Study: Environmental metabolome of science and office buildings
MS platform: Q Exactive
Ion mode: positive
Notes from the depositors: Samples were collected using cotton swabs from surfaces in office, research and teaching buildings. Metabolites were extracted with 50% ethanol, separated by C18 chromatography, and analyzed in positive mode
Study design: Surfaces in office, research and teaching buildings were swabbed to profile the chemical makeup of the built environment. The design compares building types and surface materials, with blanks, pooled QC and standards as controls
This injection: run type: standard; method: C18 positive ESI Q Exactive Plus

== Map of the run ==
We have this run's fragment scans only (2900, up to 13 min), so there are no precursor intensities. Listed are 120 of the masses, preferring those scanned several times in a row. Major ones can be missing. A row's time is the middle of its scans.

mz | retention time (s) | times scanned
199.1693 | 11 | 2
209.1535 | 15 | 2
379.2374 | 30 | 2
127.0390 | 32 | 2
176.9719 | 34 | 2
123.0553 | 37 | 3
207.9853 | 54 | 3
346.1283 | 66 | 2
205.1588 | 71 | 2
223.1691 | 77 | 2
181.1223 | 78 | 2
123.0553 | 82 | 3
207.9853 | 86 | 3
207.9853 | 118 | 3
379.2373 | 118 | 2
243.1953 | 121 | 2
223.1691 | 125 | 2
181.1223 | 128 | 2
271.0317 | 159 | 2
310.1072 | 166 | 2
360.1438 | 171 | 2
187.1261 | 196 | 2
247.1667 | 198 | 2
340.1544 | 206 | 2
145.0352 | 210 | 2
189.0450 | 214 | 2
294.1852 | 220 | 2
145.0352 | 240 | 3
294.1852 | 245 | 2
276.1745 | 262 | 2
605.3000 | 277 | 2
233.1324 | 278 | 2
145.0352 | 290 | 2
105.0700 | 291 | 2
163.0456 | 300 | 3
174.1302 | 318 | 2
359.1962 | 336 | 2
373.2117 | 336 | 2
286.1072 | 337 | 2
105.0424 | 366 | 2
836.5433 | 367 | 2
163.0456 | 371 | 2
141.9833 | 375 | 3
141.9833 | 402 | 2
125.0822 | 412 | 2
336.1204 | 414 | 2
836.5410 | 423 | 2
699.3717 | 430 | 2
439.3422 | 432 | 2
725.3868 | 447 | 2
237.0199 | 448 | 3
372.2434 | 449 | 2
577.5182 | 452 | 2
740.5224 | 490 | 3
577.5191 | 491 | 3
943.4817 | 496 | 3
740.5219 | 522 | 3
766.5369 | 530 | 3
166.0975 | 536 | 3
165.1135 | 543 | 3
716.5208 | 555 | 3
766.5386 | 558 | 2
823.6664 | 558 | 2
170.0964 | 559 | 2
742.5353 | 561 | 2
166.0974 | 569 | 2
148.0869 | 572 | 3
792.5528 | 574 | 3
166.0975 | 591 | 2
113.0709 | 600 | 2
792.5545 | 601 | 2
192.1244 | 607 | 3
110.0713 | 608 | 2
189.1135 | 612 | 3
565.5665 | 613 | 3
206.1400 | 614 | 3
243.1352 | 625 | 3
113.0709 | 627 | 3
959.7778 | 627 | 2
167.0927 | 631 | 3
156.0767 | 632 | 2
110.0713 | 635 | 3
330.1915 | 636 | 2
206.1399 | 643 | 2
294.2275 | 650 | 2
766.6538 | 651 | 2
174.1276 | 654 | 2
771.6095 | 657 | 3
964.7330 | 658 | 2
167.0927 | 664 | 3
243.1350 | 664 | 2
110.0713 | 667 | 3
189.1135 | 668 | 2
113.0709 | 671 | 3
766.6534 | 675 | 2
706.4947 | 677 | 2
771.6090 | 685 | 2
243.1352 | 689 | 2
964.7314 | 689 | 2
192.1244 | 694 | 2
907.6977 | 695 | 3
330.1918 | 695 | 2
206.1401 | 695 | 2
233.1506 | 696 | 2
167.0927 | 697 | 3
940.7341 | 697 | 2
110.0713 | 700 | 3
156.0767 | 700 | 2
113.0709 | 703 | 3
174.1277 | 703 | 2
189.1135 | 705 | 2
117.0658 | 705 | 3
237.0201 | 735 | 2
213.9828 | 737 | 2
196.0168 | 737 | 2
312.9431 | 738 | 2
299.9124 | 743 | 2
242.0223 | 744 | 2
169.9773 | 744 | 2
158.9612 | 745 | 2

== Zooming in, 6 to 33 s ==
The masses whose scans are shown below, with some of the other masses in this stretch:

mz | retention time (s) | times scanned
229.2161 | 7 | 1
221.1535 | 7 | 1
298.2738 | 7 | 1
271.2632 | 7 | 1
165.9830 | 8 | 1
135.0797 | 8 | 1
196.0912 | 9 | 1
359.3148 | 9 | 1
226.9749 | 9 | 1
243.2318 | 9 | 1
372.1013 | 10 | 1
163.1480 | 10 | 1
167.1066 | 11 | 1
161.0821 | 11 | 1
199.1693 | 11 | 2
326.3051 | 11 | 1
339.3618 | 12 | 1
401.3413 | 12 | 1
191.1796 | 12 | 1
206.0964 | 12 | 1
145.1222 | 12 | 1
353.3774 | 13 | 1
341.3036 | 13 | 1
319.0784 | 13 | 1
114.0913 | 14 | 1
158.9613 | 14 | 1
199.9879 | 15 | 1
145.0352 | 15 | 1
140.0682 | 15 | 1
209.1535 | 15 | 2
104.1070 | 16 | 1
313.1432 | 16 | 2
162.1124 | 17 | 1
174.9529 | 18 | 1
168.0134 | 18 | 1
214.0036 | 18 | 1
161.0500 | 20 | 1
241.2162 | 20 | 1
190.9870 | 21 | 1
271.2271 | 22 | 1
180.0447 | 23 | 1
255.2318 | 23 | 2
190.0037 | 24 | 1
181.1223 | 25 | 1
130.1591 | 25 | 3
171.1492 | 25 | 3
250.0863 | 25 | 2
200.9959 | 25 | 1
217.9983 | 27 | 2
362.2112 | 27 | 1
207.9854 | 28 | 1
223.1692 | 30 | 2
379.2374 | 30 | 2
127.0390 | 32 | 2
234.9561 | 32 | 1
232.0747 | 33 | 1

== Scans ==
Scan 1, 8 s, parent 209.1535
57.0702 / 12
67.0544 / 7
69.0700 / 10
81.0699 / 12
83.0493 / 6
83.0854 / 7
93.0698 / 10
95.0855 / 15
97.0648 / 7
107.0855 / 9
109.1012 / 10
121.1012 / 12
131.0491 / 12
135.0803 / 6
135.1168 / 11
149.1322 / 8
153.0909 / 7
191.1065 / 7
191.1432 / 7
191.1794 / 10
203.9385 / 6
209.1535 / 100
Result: The ion is C13H21O2+.
Fragment ions: 209.1535: precursor; 191.1432: C13H19O+ (loss of H2O); 153.0909: C9H13O2+ (loss of C4H8); 149.1322: C11H17+ (loss of C2H4O2); 135.1168: C10H15+ (loss of C3H6O2); 135.0803: C9H11O+ (loss of C4H10O); 121.1012: C9H13+ (loss of C4H8O2); 109.1012: C8H13+ (loss of C5H8O2); 107.0855: C8H11+ (loss of C5H10O2); 97.0648: C6H9O+ (loss of C7H12O); 95.0855: C7H11+ (loss of C6H10O2); 93.0698: C7H9+ (loss of C6H12O2); 83.0854: C6H11+ (loss of C7H10O2); 83.0493: C5H7O+ (loss of C8H14O); 81.0699: C6H9+ (loss of C7H12O2); 69.0700: C5H9+ (loss of C8H12O2); 67.0544: C5H7+ (loss of C8H14O2); 57.0702: C4H9+ (loss of C9H12O2)

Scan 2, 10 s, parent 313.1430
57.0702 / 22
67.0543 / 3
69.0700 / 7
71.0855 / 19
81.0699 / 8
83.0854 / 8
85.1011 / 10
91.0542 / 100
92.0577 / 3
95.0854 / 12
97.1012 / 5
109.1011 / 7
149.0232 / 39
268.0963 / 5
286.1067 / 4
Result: [M+H]+ of C19H20O4; probably Benzyl butyl phthalate, CCCCOC(=O)c1ccccc1C(=O)OCc1ccccc1 or a near isomer. Class: Benzene and substituted derivatives.
Fragment ions: 149.0232: C8H5O3+ (loss of C11H16O); 109.1011: C8H13+; 97.1012: C7H13+; 95.0854: C7H11+; 91.0542: C7H7+; 85.1011: C6H13+; 83.0854: C6H11+; 81.0699: C6H9+; 71.0855: C5H11+; 69.0700: C5H9+; 57.0702: C4H9+
Possible structures for C19H20O4 [M+H]+ (probability): Benzyl butyl phthalate, CCCCOC(=O)c1ccccc1C(=O)OCc1ccccc1 27%; none of these 73%

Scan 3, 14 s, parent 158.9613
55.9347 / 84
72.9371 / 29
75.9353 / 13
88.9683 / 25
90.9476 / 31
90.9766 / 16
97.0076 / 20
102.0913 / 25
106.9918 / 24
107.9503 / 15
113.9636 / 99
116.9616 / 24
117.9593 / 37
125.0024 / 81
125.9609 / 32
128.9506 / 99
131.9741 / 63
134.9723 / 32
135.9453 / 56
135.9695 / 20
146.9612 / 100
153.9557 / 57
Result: Reads as salt cluster ion.

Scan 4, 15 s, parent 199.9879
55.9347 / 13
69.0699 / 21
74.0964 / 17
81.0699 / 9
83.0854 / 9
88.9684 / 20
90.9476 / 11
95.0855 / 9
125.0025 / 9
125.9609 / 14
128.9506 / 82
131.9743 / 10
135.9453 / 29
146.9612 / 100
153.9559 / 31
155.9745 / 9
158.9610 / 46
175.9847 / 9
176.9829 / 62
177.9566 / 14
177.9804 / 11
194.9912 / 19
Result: Reads as inorganic or metal-containing ion.

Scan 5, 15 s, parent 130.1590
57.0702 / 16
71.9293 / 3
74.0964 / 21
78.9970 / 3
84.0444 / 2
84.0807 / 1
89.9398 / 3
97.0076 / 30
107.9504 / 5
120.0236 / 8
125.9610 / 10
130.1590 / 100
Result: Best ion formula, uncertain: C8H20N+.

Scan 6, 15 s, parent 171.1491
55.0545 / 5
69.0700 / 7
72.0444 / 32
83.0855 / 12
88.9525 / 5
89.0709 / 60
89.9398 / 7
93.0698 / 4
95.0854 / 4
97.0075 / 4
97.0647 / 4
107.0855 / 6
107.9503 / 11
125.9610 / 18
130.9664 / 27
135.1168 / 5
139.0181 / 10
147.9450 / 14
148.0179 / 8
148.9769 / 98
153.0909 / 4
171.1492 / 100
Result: Best ion formula, uncertain: C9H19N2O+.

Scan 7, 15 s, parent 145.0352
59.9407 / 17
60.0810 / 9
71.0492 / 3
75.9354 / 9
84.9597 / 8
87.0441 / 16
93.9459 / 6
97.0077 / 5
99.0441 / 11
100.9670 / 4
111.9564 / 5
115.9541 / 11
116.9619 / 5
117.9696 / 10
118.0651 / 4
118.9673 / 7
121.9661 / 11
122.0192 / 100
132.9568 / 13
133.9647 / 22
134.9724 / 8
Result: Small ions: 99.0441 C5H7O2+, 87.0441 C4H7O2+. Formula: undetermined. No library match.

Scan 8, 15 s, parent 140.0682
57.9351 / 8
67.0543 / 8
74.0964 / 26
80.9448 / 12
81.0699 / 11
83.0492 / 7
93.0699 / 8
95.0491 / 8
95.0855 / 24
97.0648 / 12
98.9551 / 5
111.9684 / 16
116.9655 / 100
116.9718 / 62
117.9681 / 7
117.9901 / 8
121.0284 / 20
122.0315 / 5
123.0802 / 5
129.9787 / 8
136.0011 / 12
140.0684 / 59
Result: Reads as inorganic or metal-containing ion. A better scan would help confirm this.

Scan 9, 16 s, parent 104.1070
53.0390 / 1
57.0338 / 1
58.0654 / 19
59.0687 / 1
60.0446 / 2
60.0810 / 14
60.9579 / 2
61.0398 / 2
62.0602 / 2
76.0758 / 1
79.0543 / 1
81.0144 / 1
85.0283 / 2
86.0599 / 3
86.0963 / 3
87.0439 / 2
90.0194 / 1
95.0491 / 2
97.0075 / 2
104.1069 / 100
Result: The ion is C5H14NO+. Class: Organonitrogen compounds.
Fragment ions: 104.1069: precursor; 86.0963: C5H12N+ (loss of H2O); 76.0758: C3H10NO+ (loss of C2H4); 62.0602: C2H8NO+ (loss of C3H6); 60.0810: C3H10N+ (loss of C2H4O); 60.0446: C2H6NO+ (loss of C3H8); 58.0654: C3H8N+ (loss of C2H6O); 53.0390: C4H5+

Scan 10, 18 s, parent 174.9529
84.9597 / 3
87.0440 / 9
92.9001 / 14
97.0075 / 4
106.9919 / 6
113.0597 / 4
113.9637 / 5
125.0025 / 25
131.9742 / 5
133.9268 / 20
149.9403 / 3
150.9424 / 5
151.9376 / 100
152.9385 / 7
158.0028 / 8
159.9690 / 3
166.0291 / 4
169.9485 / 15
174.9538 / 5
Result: Reads as inorganic or metal-containing ion.

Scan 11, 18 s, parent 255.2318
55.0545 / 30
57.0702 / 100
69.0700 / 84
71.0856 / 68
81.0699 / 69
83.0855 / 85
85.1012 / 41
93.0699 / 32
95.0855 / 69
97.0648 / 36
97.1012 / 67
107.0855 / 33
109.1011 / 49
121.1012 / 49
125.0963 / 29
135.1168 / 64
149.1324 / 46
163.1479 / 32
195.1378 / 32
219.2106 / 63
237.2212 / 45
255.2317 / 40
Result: The ion is C16H31O2+. Class: Fatty Acyls.
Fragment ions: 255.2317: precursor; 237.2212: C16H29O+ (loss of H2O); 219.2106: C16H27+ (loss of 2 H2O); 135.1168: C10H15+; 125.0963: C8H13O+ (loss of C8H18O); 121.1012: C9H13+; 109.1011: C8H13+ (loss of C8H18O2); 107.0855: C8H11+; 97.1012: C7H13+ (loss of C9H18O2); 97.0648: C6H9O+ (loss of C10H22O); 95.0855: C7H11+ (loss of C9H20O2); 93.0699: C7H9+; 85.1012: C6H13+ (loss of C10H18O2); 83.0855: C6H11+ (loss of C10H20O2); 81.0699: C6H9+ (loss of C10H22O2); 71.0856: C5H11+ (loss of C11H20O2); 69.0700: C5H9+ (loss of C11H22O2); 57.0702: C4H9+ (loss of C12H22O2); 55.0545: C4H7+

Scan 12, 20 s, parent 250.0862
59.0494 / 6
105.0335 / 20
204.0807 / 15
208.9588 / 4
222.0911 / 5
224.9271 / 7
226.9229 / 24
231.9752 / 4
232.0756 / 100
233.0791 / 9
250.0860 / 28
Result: C16H12NO2+; most likely C16H11NO2 as [M+H]+. No structure assigned.
Fragment ions: 250.0860: precursor; 232.0756: C16H10NO+ (loss of H2O); 222.0911: C15H12NO+ (loss of CO); 204.0807: C15H10N+ (loss of CH2O2); 105.0335: C7H5O+ (loss of C9H7NO)

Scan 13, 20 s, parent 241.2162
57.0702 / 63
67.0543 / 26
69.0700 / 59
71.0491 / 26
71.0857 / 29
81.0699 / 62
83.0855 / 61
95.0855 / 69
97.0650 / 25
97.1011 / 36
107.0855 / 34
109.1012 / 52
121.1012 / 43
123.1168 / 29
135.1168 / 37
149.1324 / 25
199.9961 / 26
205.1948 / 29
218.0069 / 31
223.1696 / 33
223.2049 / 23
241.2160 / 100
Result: The ion is C15H29O2+.
Fragment ions: 241.2160: precursor; 223.2049: C15H27O+ (loss of H2O); 205.1948: C15H25+ (loss of 2 H2O); 123.1168: C9H15+ (loss of C6H14O2); 121.1012: C9H13+; 109.1012: C8H13+ (loss of C7H16O2); 107.0855: C8H11+; 97.1011: C7H13+ (loss of C8H16O2); 97.0650: C6H9O+ (loss of C9H20O); 95.0855: C7H11+ (loss of C8H18O2); 83.0855: C6H11+ (loss of C9H18O2); 81.0699: C6H9+ (loss of C9H20O2); 71.0857: C5H11+ (loss of C10H18O2); 71.0491: C4H7O+ (loss of C11H22O); 69.0700: C5H9+ (loss of C10H20O2); 67.0543: C5H7+ (loss of C10H22O2); 57.0702: C4H9+ (loss of C11H20O2)

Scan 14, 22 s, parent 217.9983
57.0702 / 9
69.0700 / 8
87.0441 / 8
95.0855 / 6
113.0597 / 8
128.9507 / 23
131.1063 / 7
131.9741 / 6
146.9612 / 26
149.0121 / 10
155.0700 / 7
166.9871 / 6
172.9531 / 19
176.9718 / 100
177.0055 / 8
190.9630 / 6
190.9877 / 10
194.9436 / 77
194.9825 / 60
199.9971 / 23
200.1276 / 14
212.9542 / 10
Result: Reads as inorganic or metal-containing ion.

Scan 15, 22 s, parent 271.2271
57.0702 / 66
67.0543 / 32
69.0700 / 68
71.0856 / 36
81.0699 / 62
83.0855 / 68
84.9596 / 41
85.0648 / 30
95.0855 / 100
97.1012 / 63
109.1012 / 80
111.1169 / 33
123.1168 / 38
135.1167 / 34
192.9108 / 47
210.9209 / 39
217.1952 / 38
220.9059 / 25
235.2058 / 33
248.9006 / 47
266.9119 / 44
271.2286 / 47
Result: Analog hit: FA 18:2;O | [M+H]+ | delta -26.0157 | -C2H2. So [M+H]+ of C16H30O3. The link is tentative.
Fragment ions: 271.2286: precursor; 235.2058: C16H27O+ (loss of 2 H2O); 217.1952: C16H25+ (loss of 3 H2O); 135.1167: C10H15+; 123.1168: C9H15+ (loss of C7H16O3); 111.1169: C8H15+ (loss of C8H16O3); 109.1012: C8H13+ (loss of C8H18O3); 97.1012: C7H13+ (loss of C9H18O3); 95.0855: C7H11+ (loss of C9H20O3); 85.0648: C5H9O+ (loss of C11H22O2); 83.0855: C6H11+ (loss of C10H20O3); 81.0699: C6H9+ (loss of C10H22O3); 71.0856: C5H11+; 69.0700: C5H9+; 67.0543: C5H7+; 57.0702: C4H9+

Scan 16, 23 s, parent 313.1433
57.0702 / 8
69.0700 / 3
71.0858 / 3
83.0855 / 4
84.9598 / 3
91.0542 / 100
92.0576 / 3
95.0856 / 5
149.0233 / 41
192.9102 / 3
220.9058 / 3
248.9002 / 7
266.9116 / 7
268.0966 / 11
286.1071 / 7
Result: [M+H]+ of C19H20O4: Benzyl butyl phthalate, CCCCOC(=O)c1ccccc1C(=O)OCc1ccccc1, or an isomer much like it. Class: Benzene and substituted derivatives.
Fragment ions: 149.0233: C8H5O3+ (loss of C11H16O); 95.0856: C7H11+; 91.0542: C7H7+; 57.0702: C4H9+
Possible structures for C19H20O4 [M+H]+ (probability): Benzyl butyl phthalate, CCCCOC(=O)c1ccccc1C(=O)OCc1ccccc1 45%; none of these 55%

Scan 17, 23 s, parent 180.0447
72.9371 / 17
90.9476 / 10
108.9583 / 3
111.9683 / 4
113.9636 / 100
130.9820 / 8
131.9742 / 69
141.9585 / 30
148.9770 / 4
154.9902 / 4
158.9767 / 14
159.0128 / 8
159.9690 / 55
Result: Reads as inorganic or metal-containing ion.

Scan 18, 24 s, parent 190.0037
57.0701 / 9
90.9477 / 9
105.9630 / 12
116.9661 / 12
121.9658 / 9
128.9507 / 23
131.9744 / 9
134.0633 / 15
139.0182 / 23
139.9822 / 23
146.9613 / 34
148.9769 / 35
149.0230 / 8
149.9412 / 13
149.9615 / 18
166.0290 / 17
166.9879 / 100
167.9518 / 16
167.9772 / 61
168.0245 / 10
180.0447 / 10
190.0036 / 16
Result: Reads as inorganic or metal-containing ion.

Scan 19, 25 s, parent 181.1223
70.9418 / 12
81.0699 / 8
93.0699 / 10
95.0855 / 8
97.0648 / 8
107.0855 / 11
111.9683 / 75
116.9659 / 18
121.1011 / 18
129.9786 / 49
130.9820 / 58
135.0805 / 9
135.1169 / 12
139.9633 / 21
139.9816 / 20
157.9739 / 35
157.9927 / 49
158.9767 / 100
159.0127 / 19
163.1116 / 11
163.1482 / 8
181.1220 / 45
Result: Best ion formula, uncertain: C11H17O2+. Much of the strong signal is not assigned to this ion.

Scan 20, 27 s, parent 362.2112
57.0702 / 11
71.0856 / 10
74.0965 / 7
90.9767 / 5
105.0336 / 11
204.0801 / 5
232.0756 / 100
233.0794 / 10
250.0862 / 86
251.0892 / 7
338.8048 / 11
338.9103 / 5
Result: Level 3: C24H27NO2 | [M+H]+ | Octocrylene or isomer | CCCCC(CC)COC(=O)C(C#N)=C(c1ccccc1)c1ccccc1. Belongs to Benzenoids / Benzene and substituted derivatives.
Fragment ions: 250.0862: C16H12NO2+ (loss of C8H16); 232.0756: C16H10NO+ (loss of C8H18O); 204.0801: C15H10N+ (loss of C9H18O2); 105.0336: C7H5O+; 71.0856: C5H11+; 57.0702: C4H9+

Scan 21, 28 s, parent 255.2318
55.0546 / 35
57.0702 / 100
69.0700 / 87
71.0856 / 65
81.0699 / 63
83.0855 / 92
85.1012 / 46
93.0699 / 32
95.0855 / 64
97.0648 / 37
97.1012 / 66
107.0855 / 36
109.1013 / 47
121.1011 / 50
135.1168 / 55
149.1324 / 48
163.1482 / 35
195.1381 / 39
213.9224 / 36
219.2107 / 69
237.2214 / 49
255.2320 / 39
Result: The ion is C16H31O2+. Class: Fatty Acyls.
Fragment ions: 255.2320: precursor; 237.2214: C16H29O+ (loss of H2O); 219.2107: C16H27+ (loss of 2 H2O); 135.1168: C10H15+; 121.1011: C9H13+; 109.1013: C8H13+ (loss of C8H18O2); 107.0855: C8H11+; 97.1012: C7H13+ (loss of C9H18O2); 97.0648: C6H9O+ (loss of C10H22O); 95.0855: C7H11+ (loss of C9H20O2); 93.0699: C7H9+; 85.1012: C6H13+ (loss of C10H18O2); 83.0855: C6H11+ (loss of C10H20O2); 81.0699: C6H9+ (loss of C10H22O2); 71.0856: C5H11+ (loss of C11H20O2); 69.0700: C5H9+ (loss of C11H22O2); 57.0702: C4H9+ (loss of C12H22O2); 55.0546: C4H7+

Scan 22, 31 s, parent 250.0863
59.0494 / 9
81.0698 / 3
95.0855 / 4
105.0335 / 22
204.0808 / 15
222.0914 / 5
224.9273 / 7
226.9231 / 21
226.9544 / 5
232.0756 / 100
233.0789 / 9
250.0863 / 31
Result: C16H12NO2+; most likely C16H11NO2 as [M+H]+. No structure assigned.
Fragment ions: 250.0863: precursor; 232.0756: C16H10NO+ (loss of H2O); 222.0914: C15H12NO+ (loss of CO); 204.0808: C15H10N+ (loss of CH2O2); 105.0335: C7H5O+ (loss of C9H7NO)

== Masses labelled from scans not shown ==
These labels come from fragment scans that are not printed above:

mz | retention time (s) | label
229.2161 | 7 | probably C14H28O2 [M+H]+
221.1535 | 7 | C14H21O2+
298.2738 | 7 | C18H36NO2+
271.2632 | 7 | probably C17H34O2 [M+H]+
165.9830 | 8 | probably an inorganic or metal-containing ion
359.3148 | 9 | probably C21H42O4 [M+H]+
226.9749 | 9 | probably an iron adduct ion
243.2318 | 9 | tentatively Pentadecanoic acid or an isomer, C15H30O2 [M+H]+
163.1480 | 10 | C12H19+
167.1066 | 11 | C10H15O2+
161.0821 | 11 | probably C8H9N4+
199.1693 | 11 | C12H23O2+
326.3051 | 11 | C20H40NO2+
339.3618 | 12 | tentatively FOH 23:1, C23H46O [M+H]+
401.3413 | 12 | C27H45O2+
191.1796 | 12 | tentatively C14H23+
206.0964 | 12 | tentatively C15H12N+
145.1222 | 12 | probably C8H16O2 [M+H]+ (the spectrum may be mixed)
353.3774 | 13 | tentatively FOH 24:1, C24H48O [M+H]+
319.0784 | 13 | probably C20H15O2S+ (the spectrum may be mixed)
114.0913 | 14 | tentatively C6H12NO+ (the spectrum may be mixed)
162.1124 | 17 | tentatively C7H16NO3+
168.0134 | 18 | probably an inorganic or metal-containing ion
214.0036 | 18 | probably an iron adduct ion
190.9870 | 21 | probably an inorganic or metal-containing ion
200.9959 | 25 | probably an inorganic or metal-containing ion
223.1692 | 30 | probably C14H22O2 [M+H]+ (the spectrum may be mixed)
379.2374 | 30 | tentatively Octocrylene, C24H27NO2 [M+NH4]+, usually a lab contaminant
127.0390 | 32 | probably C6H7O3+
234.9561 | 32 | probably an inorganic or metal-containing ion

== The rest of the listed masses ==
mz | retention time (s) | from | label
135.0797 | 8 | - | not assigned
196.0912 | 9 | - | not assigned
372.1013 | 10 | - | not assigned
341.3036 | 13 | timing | probably [M+H-H2O]+ of the molecule that gives 359.3148 (C21H42O4)
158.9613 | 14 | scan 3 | probably a salt cluster ion
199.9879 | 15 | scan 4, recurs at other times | probably an inorganic or metal-containing ion (perhaps background, or a peak's tail)
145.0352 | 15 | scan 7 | not assigned
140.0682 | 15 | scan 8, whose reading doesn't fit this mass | not assigned
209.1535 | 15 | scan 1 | C13H21O2+
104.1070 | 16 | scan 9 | C5H14NO+
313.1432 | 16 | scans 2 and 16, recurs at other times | likely Benzyl butyl phthalate or an isomer, C19H20O4 [M+H]+, usually a lab contaminant (perhaps background, or a peak's tail)
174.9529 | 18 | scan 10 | probably an inorganic or metal-containing ion
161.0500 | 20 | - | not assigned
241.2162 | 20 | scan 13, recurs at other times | C15H29O2+ (perhaps background, or a peak's tail)
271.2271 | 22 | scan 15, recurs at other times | probably C16H30O3 [M+H]+ (perhaps background, or a peak's tail)
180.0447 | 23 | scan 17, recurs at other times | probably an inorganic or metal-containing ion (perhaps background, or a peak's tail)
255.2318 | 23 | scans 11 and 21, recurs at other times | C16H31O2+ (perhaps background, or a peak's tail)
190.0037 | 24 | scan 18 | probably an inorganic or metal-containing ion
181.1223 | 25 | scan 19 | tentatively C11H17O2+ (the spectrum may be mixed)
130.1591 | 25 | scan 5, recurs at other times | tentatively C8H20N+ (perhaps background, or a peak's tail)
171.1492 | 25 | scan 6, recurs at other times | tentatively C9H19N2O+ (perhaps background, or a peak's tail)
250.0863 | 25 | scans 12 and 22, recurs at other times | probably C16H11NO2 [M+H]+ (perhaps background, or a peak's tail)
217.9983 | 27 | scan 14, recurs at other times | probably an inorganic or metal-containing ion (perhaps background, or a peak's tail)
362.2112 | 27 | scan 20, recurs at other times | tentatively Octocrylene or an isomer, C24H27NO2 [M+H]+, usually a lab contaminant (perhaps background, or a peak's tail)
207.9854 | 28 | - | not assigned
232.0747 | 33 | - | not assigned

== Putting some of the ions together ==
- At 9 s, 2 masses probably come from one molecule, C21H42O4: 359.3148 [M+H]+ and 341.3036 [M+H-H2O]+.